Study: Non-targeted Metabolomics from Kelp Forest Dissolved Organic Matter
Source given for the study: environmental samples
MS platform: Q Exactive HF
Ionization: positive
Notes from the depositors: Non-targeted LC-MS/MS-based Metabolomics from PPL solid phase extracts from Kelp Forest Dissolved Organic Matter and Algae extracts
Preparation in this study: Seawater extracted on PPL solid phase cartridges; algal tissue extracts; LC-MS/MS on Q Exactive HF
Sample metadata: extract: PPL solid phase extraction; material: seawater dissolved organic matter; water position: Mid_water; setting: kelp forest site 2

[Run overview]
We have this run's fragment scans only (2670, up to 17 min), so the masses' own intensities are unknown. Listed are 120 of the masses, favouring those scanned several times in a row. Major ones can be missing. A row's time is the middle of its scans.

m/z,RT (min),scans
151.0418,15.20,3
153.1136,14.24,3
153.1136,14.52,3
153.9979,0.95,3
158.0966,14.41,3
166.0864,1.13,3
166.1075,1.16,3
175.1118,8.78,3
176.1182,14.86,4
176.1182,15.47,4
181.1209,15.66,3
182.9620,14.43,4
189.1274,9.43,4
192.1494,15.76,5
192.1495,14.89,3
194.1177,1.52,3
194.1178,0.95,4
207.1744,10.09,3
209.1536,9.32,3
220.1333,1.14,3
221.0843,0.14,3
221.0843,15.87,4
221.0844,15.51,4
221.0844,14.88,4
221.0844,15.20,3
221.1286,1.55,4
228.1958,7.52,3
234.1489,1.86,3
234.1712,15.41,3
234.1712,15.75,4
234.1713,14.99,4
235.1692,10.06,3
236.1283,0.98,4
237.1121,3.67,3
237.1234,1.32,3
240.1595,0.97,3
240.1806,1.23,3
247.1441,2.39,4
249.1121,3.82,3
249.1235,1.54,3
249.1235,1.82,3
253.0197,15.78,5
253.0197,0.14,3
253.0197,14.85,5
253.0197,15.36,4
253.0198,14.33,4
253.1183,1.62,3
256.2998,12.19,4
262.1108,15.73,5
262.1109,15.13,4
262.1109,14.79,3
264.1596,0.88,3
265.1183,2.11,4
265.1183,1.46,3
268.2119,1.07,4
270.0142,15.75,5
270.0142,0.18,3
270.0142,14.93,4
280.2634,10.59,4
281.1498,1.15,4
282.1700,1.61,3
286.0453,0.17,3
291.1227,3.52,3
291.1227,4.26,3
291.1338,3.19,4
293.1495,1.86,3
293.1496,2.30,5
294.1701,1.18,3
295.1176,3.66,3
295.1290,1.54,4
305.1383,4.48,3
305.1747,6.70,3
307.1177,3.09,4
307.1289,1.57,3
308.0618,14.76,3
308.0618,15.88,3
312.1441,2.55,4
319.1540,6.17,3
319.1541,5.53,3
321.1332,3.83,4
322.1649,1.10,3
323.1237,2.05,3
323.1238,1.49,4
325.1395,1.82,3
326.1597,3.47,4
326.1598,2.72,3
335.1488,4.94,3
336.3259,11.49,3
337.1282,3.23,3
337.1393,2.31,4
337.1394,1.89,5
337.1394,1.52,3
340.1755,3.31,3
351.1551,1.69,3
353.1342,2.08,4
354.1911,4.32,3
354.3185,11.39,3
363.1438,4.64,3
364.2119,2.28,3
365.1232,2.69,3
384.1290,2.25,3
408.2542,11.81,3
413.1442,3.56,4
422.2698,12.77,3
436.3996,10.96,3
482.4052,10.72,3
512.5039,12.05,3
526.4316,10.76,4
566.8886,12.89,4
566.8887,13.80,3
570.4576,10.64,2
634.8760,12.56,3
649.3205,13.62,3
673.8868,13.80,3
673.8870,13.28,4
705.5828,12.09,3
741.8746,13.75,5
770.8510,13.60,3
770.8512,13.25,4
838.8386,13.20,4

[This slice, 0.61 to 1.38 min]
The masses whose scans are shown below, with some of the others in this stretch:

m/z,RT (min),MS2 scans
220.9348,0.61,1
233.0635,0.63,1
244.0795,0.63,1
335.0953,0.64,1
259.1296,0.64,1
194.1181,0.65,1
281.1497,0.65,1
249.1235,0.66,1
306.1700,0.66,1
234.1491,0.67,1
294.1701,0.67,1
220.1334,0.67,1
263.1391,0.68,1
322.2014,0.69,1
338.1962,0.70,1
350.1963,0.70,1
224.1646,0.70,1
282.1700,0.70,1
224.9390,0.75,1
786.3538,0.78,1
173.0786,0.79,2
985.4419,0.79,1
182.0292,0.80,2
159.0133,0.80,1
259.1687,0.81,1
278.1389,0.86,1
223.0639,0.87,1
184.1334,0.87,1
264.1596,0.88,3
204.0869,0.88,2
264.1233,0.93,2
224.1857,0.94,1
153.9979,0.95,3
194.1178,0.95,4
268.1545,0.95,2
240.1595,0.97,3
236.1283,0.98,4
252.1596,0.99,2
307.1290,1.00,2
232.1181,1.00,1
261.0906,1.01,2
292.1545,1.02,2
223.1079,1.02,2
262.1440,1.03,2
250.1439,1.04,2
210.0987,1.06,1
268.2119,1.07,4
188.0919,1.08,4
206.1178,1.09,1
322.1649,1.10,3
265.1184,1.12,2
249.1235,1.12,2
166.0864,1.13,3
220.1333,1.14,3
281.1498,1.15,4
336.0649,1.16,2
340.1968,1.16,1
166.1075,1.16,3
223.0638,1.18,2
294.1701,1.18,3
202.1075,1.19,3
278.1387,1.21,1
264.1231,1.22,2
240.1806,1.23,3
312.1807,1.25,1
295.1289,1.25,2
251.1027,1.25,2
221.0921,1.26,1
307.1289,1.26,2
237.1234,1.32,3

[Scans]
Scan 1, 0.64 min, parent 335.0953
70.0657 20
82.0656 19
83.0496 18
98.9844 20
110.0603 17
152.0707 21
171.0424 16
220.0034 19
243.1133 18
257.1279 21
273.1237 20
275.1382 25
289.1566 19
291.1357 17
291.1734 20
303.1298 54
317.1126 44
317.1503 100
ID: Fragments with one fitting formula: 152.0707 C8H10NO2+, 110.0603 C6H8NO+, 83.0496 C5H7O+, 82.0656 C5H8N+, 70.0657 C4H8N+.

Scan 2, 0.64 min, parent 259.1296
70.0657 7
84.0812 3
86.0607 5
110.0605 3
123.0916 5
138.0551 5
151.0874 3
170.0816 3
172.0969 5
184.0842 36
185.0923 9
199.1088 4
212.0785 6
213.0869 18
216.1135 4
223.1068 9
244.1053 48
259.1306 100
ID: C11H19N2O5+; most likely C11H18N2O5 as [M+H]+. No structure assigned. Likely class: Carboxylic acids and derivatives.
Peak assignments: 259.1306 C11H19N2O5+ precursor; 244.1053 C10H16N2O5+•; 213.0869 C9H13N2O4+; 199.1088 C9H15N2O3+; 185.0923 C8H13N2O3+; 184.0842 C8H12N2O3+•; 172.0969 C8H14NO3+; 170.0816 C8H12NO3+; 151.0874 C8H11N2O+; 138.0551 C7H8NO2+; 123.0916 C7H11N2+; 110.0605 C6H8NO+; 86.0607 C4H8NO+; 84.0812 C5H10N+; 70.0657 C4H8N+

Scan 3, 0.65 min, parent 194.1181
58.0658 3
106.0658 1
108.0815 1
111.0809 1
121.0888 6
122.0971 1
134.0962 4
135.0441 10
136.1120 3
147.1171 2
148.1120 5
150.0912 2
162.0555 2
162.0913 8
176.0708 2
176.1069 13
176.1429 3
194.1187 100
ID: Ion formula C11H16NO2+; adduct and structure open.
Peak assignments: 194.1187 C11H16NO2+ precursor; 176.1069 C11H14NO+; 162.0913 C10H12NO+; 150.0912 C9H12NO+; 148.1120 C10H14N+; 136.1120 C9H14N+; 135.0441 C8H7O2+; 134.0962 C9H12N+; 122.0971 C8H12N+; 121.0888 C8H11N+•; 111.0809 C7H11O+; 108.0815 C7H10N+; 106.0658 C7H8N+; 58.0658 C3H8N+

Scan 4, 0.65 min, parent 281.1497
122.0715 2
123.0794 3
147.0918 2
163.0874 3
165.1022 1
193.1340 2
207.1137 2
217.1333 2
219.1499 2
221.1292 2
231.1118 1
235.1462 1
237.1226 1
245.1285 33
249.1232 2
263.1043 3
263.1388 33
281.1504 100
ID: Ion formula C14H21N2O4+; adduct and structure open.
Peak assignments: 281.1504 C14H21N2O4+ precursor; 249.1232 C13H17N2O3+; 245.1285 C14H17N2O2+; 221.1292 C12H17N2O2+; 219.1499 C13H19N2O+; 217.1333 C13H17N2O+; 207.1137 C11H15N2O2+; 193.1340 C11H17N2O+; 165.1022 C9H13N2O+; 163.0874 C9H11N2O+; 147.0918 C9H11N2+

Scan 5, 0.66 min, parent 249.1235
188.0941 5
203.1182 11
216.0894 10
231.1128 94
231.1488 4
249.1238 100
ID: C13H17N2O3+; most likely C13H16N2O3 as [M+H]+. No structure assigned.
Structure candidates for C13H16N2O3 [M+H]+, most likely first: Cc1c(N)c(O)c2c(C)c3n(c2c1O)CCC3O: 5%; Cc1c(CO)c2c(n1C)C(=O)C=C(N(C)C)C2=O: 5%; CC1=C(N2CC2)C(=O)C(CCO)=C(N2CC2)C1=O: 3%; other: 87%
Peak assignments: 249.1238 C13H17N2O3+ precursor; 231.1128 C13H15N2O2+; 216.0894 C12H12N2O2+•; 203.1182 C12H15N2O+

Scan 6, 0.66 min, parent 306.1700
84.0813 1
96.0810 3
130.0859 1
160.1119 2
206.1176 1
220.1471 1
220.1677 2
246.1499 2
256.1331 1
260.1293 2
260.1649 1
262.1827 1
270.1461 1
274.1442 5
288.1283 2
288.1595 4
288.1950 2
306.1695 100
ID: Ion formula C17H24NO4+; adduct and structure open.
Peak assignments: 306.1695 C17H24NO4+ precursor; 288.1595 C17H22NO3+; 274.1442 C16H20NO3+; 260.1649 C16H22NO2+; 260.1293 C15H18NO3+; 256.1331 C16H18NO2+; 246.1499 C15H20NO2+; 220.1471 C14H20O2+•; 206.1176 C12H16NO2+; 160.1119 C11H14N+; 130.0859 C6H12NO2+; 96.0810 C6H10N+; 84.0813 C5H10N+

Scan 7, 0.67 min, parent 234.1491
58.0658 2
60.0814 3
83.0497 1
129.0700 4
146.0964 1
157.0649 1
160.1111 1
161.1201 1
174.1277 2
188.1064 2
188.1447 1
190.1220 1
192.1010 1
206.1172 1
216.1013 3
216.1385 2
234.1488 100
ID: Ion formula C14H20NO2+; adduct and structure open.
Peak assignments: 234.1488 C14H20NO2+ precursor; 216.1385 C14H18NO+; 206.1172 C12H16NO2+; 188.1447 C13H18N+; 174.1277 C12H16N+; 161.1201 C11H15N+•; 157.0649 C11H9O+; 146.0964 C10H12N+; 129.0700 C10H9+; 83.0497 C5H7O+; 60.0814 C3H10N+; 58.0658 C3H8N+

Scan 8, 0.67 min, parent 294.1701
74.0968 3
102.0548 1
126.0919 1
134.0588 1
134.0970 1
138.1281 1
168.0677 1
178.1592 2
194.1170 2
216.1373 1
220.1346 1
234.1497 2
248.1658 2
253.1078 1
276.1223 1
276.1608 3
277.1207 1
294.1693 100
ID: Ion formula C16H24NO4+; adduct and structure open.
Peak assignments: 294.1693 C16H24NO4+ precursor; 276.1608 C16H22NO3+; 248.1658 C15H22NO2+; 234.1497 C14H20NO2+; 220.1346 C13H18NO2+; 178.1592 C12H20N+; 138.1281 C9H16N+; 134.0970 C9H12N+; 126.0919 C7H12NO+; 102.0548 C4H8NO2+; 74.0968 C4H12N+

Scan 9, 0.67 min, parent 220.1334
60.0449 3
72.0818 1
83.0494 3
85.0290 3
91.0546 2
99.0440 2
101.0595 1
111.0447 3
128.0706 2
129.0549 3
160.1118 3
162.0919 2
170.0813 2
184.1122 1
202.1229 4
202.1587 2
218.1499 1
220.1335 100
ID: Ion formula probably C13H18NO2+.
Peak assignments: 220.1335 C13H18NO2+ precursor; 202.1229 C13H16NO+; 184.1122 C13H14N+; 162.0919 C10H12NO+; 160.1118 C11H14N+; 128.0706 C6H10NO2+; 111.0447 C6H7O2+; 101.0595 C5H9O2+; 99.0440 C5H7O2+; 91.0546 C7H7+; 85.0290 C4H5O2+; 83.0494 C5H7O+; 72.0818 C4H10N+; 60.0449 C2H6NO+

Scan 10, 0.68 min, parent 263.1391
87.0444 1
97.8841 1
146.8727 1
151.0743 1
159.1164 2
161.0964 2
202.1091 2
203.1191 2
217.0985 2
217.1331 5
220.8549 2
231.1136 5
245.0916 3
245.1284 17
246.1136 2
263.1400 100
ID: Ion formula C14H19N2O3+; adduct and structure open.
Peak assignments: 263.1400 C14H19N2O3+ precursor; 246.1136 C14H16NO3+; 245.1284 C14H17N2O2+; 231.1136 C13H15N2O2+; 217.0985 C12H13N2O2+; 203.1191 C12H15N2O+; 161.0964 C11H13O+; 159.1164 C12H15+; 87.0444 C4H7O2+

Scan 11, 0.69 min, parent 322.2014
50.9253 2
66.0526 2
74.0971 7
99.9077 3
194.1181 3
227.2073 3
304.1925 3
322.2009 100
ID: Ion formula probably C18H28NO4+.
Peak assignments: 322.2009 C18H28NO4+ precursor; 304.1925 C18H26NO3+; 194.1181 C11H16NO2+; 74.0971 C4H12N+

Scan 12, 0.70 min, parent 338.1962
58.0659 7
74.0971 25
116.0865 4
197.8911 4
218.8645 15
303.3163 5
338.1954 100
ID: Tentatively Propanidid, CCCOC(=O)Cc1ccc(OCC(=O)N(CC)CC)c(OC)c1 (C18H27NO5, [M+H]+).
Structure candidates for C18H27NO5 [M+H]+, most likely first: Propanidid, CCCOC(=O)Cc1ccc(OCC(=O)N(CC)CC)c(OC)c1: 61%; other: 39%
Peak assignments: 338.1954 C18H28NO5+ precursor; 74.0971 C4H12N+; 58.0659 C3H8N+

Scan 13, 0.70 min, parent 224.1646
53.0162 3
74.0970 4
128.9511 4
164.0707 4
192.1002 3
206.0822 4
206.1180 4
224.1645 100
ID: C13H22NO2+; most likely C13H21NO2 as [M+H]+. No structure assigned.

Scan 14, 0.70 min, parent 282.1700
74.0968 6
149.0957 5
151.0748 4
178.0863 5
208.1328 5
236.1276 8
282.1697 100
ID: Ion formula C15H24NO4+; adduct and structure open. A better scan would help confirm this.

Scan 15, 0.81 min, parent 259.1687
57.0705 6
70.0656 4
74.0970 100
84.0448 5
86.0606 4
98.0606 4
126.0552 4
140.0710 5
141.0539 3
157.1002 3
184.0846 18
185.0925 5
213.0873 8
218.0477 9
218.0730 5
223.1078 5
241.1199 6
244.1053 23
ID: Fragments with one fitting formula: 74.0970 C4H12N+, 57.0705 C4H9+.

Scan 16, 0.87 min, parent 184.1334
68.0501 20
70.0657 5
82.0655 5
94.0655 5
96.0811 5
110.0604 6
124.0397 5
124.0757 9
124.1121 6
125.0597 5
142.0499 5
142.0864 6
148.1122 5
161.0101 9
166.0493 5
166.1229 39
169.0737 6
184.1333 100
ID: Ion formula C10H18NO2+; adduct and structure open.
Peak assignments: 184.1333 C10H18NO2+ precursor; 166.1229 C10H16NO+; 148.1122 C10H14N+; 142.0864 C7H12NO2+; 125.0597 C7H9O2+; 124.1121 C8H14N+; 124.0757 C7H10NO+; 110.0604 C6H8NO+; 96.0811 C6H10N+; 94.0655 C6H8N+; 82.0655 C5H8N+; 70.0657 C4H8N+; 68.0501 C4H6N+

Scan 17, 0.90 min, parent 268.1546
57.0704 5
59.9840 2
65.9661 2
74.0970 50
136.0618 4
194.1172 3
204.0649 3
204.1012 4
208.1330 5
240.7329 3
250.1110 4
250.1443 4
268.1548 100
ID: Ion formula C14H22NO4+; adduct and structure open.
Peak assignments: 268.1548 C14H22NO4+ precursor; 250.1443 C14H20NO3+; 208.1330 C12H18NO2+; 194.1172 C11H16NO2+; 136.0618 C4H10NO4+; 74.0970 C4H12N+; 57.0704 C4H9+

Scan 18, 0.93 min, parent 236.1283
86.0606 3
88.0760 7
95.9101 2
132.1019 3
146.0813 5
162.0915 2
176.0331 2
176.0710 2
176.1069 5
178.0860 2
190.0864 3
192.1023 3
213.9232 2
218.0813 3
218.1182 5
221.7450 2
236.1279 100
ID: Ion formula C13H18NO3+; adduct and structure open.
Peak assignments: 236.1279 C13H18NO3+ precursor; 218.1182 C13H16NO2+; 192.1023 C11H14NO2+; 190.0864 C11H12NO2+; 178.0860 C10H12NO2+; 176.1069 C11H14NO+; 176.0710 C10H10NO2+; 162.0915 C10H12NO+; 146.0813 C6H12NO3+; 132.1019 C6H14NO2+; 88.0760 C4H10NO+; 86.0606 C4H8NO+

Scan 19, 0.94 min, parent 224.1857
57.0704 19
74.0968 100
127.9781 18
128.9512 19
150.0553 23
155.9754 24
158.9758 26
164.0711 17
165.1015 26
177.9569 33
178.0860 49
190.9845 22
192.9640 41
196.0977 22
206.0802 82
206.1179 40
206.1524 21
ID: Fragments with one fitting formula: 74.0968 C4H12N+.

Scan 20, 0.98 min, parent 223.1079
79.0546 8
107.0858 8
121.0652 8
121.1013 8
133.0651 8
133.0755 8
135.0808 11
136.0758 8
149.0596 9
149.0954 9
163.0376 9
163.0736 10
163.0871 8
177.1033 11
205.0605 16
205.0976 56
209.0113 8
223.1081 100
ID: C11H15N2O3+; most likely C11H14N2O3 as [M+H]+. No structure assigned.
Peak assignments: 223.1081 C11H15N2O3+ precursor; 205.0976 C11H13N2O2+; 177.1033 C10H13N2O+; 163.0871 C9H11N2O+; 149.0596 C9H9O2+; 136.0758 C8H10NO+; 135.0808 C9H11O+; 133.0755 C8H9N2+; 133.0651 C9H9O+; 121.1013 C9H13+; 121.0652 C8H9O+; 107.0858 C8H11+; 79.0546 C6H7+

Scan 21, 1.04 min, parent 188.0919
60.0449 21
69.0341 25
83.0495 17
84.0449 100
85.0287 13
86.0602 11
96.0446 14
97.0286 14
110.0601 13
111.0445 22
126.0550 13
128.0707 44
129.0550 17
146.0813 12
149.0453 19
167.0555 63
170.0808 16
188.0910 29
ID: Ion formula C8H14NO4+; adduct and structure open.
Peak assignments: 188.0910 C8H14NO4+ precursor; 170.0808 C8H12NO3+; 146.0813 C6H12NO3+; 129.0550 C6H9O3+; 128.0707 C6H10NO2+; 126.0550 C6H8NO2+; 111.0445 C6H7O2+; 110.0601 C6H8NO+; 97.0286 C5H5O2+; 96.0446 C5H6NO+; 86.0602 C4H8NO+; 85.0287 C4H5O2+; 84.0449 C4H6NO+; 83.0495 C5H7O+; 69.0341 C4H5O+; 60.0449 C2H6NO+

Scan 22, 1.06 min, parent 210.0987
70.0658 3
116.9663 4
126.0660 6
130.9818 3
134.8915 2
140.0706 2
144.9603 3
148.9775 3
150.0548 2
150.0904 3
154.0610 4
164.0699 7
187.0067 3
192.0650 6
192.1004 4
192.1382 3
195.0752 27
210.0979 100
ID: C8H12N5O2+; most likely C8H11N5O2 as [M+H]+. No structure assigned.
Structure candidates for C8H11N5O2 [M+H]+, most likely first: 8-hydroxy-6-imino-1,3,9-trimethylpurin-2-one, Cn1c(=N)c2nc(O)n(C)c2n(C)c1=O: 8%; 2-amino-6-methoxy-7,9-dimethylpurin-8-one, COc1nc(N)nc2c1n(C)c(=O)n2C: 6%; 8-Aminocaffeine, Cn1c(=O)c2c(nc(N)n2C)n(C)c1=O: 4%; Cn1c(=O)c2c(nc(O)n2C)n(C)c1=N (in silico): 3%; other: 79%
Peak assignments: 210.0979 C8H12N5O2+ precursor; 195.0752 C7H9N5O2+•; 192.0650 C8H8N4O2+•; 164.0699 C7H8N4O+•; 154.0610 C6H8N3O2+; 126.0660 C5H8N3O+; 70.0658 C4H8N+

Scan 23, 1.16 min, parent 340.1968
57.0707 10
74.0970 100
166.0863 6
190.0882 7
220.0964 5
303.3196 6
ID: Fragments with one fitting formula: 74.0970 C4H12N+. Ranked ion formulas (unconfirmed): C14H30NO8+, score 0.48.

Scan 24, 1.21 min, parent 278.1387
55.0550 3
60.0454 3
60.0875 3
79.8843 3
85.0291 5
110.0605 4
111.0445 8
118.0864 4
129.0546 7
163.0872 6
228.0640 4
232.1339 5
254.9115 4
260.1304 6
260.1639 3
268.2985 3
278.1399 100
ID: Ion formula C15H20NO4+; adduct and structure open.
Peak assignments: 278.1399 C15H20NO4+ precursor; 232.1339 C14H18NO2+; 129.0546 C6H9O3+; 118.0864 C5H12NO2+; 111.0445 C6H7O2+; 110.0605 C6H8NO+; 85.0291 C4H5O2+; 60.0454 C2H6NO+; 55.0550 C4H7+

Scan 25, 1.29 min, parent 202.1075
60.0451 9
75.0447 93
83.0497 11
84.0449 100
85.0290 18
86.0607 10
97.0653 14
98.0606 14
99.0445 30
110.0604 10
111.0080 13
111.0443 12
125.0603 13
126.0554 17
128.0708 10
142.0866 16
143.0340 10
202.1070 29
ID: Ion formula C9H16NO4+; adduct and structure open.
Peak assignments: 202.1070 C9H16NO4+ precursor; 143.0340 C6H7O4+; 142.0866 C7H12NO2+; 128.0708 C6H10NO2+; 126.0554 C6H8NO2+; 125.0603 C7H9O2+; 111.0443 C6H7O2+; 111.0080 C5H3O3+; 110.0604 C6H8NO+; 99.0445 C5H7O2+; 98.0606 C5H8NO+; 97.0653 C6H9O+; 86.0607 C4H8NO+; 85.0290 C4H5O2+; 84.0449 C4H6NO+; 83.0497 C5H7O+; 75.0447 C3H7O2+; 60.0451 C2H6NO+

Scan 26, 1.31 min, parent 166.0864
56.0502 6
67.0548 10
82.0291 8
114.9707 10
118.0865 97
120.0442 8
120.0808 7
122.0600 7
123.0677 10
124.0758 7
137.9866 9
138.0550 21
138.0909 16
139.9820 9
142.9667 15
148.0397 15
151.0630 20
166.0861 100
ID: Ion formula C9H12NO2+; adduct and structure open.

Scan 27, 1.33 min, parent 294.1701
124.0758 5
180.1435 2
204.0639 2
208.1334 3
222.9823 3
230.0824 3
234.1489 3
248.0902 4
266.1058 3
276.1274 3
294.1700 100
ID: Ion formula probably C16H24NO4+.

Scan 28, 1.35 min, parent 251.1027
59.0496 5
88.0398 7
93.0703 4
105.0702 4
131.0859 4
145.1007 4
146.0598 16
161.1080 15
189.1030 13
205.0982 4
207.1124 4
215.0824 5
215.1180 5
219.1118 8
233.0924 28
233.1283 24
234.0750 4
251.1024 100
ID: Ion formula C12H15N2O4+; adduct and structure open.
Peak assignments: 251.1024 C12H15N2O4+ precursor; 233.0924 C12H13N2O3+; 215.0824 C12H11N2O2+; 207.1124 C11H15N2O2+; 205.0982 C11H13N2O2+; 189.1030 C11H13N2O+; 161.1080 C10H13N2+; 146.0598 C9H8NO+; 145.1007 C11H13+; 131.0859 C10H11+; 105.0702 C8H9+; 93.0703 C7H9+; 88.0398 C3H6NO2+; 59.0496 C3H7O+

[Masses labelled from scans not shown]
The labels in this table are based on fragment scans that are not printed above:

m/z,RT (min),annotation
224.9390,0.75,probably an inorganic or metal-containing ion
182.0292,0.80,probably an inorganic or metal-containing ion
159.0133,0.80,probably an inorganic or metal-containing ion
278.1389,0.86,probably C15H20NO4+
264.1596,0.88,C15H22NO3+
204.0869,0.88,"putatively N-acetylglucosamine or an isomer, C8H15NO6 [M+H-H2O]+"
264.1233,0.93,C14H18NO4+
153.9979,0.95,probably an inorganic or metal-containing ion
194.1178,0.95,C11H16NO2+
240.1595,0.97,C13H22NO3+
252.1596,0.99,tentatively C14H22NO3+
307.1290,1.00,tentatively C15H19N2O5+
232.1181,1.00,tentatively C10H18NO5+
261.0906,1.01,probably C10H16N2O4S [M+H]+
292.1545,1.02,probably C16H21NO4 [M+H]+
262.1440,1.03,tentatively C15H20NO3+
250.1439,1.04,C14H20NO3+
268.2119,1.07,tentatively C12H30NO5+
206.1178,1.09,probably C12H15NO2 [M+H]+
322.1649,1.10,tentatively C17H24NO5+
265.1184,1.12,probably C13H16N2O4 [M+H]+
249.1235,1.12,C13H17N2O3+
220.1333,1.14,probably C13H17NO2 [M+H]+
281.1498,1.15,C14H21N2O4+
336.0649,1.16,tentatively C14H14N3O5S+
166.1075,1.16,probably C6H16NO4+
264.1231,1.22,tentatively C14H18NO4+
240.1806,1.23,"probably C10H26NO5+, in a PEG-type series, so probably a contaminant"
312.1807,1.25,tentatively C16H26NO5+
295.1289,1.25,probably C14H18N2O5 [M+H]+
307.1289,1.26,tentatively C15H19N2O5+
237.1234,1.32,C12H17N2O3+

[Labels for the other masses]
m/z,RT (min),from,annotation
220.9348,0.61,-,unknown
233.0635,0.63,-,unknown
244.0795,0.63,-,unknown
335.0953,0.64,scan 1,unknown
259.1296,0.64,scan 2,probably C11H18N2O5 [M+H]+
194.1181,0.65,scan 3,C11H16NO2+
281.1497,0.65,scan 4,C14H21N2O4+
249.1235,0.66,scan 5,probably C13H16N2O3 [M+H]+
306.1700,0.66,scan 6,C17H24NO4+
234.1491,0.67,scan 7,C14H20NO2+
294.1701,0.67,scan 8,C16H24NO4+
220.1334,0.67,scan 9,tentatively C13H18NO2+
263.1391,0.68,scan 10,C14H19N2O3+
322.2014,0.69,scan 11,tentatively C18H28NO4+
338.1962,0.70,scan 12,"tentatively Propanidid, C18H27NO5 [M+H]+"
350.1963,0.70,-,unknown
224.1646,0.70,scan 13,probably C13H21NO2 [M+H]+
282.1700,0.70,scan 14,probably C15H24NO4+
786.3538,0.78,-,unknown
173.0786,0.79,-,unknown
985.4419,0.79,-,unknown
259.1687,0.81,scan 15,unknown
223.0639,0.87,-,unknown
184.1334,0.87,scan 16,C10H18NO2+
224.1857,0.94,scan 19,unknown
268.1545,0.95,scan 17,C14H22NO4+
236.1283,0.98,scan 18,C13H18NO3+
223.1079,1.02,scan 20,probably C11H14N2O3 [M+H]+
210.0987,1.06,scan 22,probably C8H11N5O2 [M+H]+
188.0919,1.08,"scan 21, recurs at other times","C8H14NO4+ (perhaps background, or a peak's tail)"
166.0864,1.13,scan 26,probably C9H12NO2+
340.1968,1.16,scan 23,unknown
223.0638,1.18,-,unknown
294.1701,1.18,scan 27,tentatively C16H24NO4+
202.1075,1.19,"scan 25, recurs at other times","C9H16NO4+ (perhaps background, or a peak's tail)"
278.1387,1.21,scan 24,C15H20NO4+
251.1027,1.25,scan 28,C12H15N2O4+
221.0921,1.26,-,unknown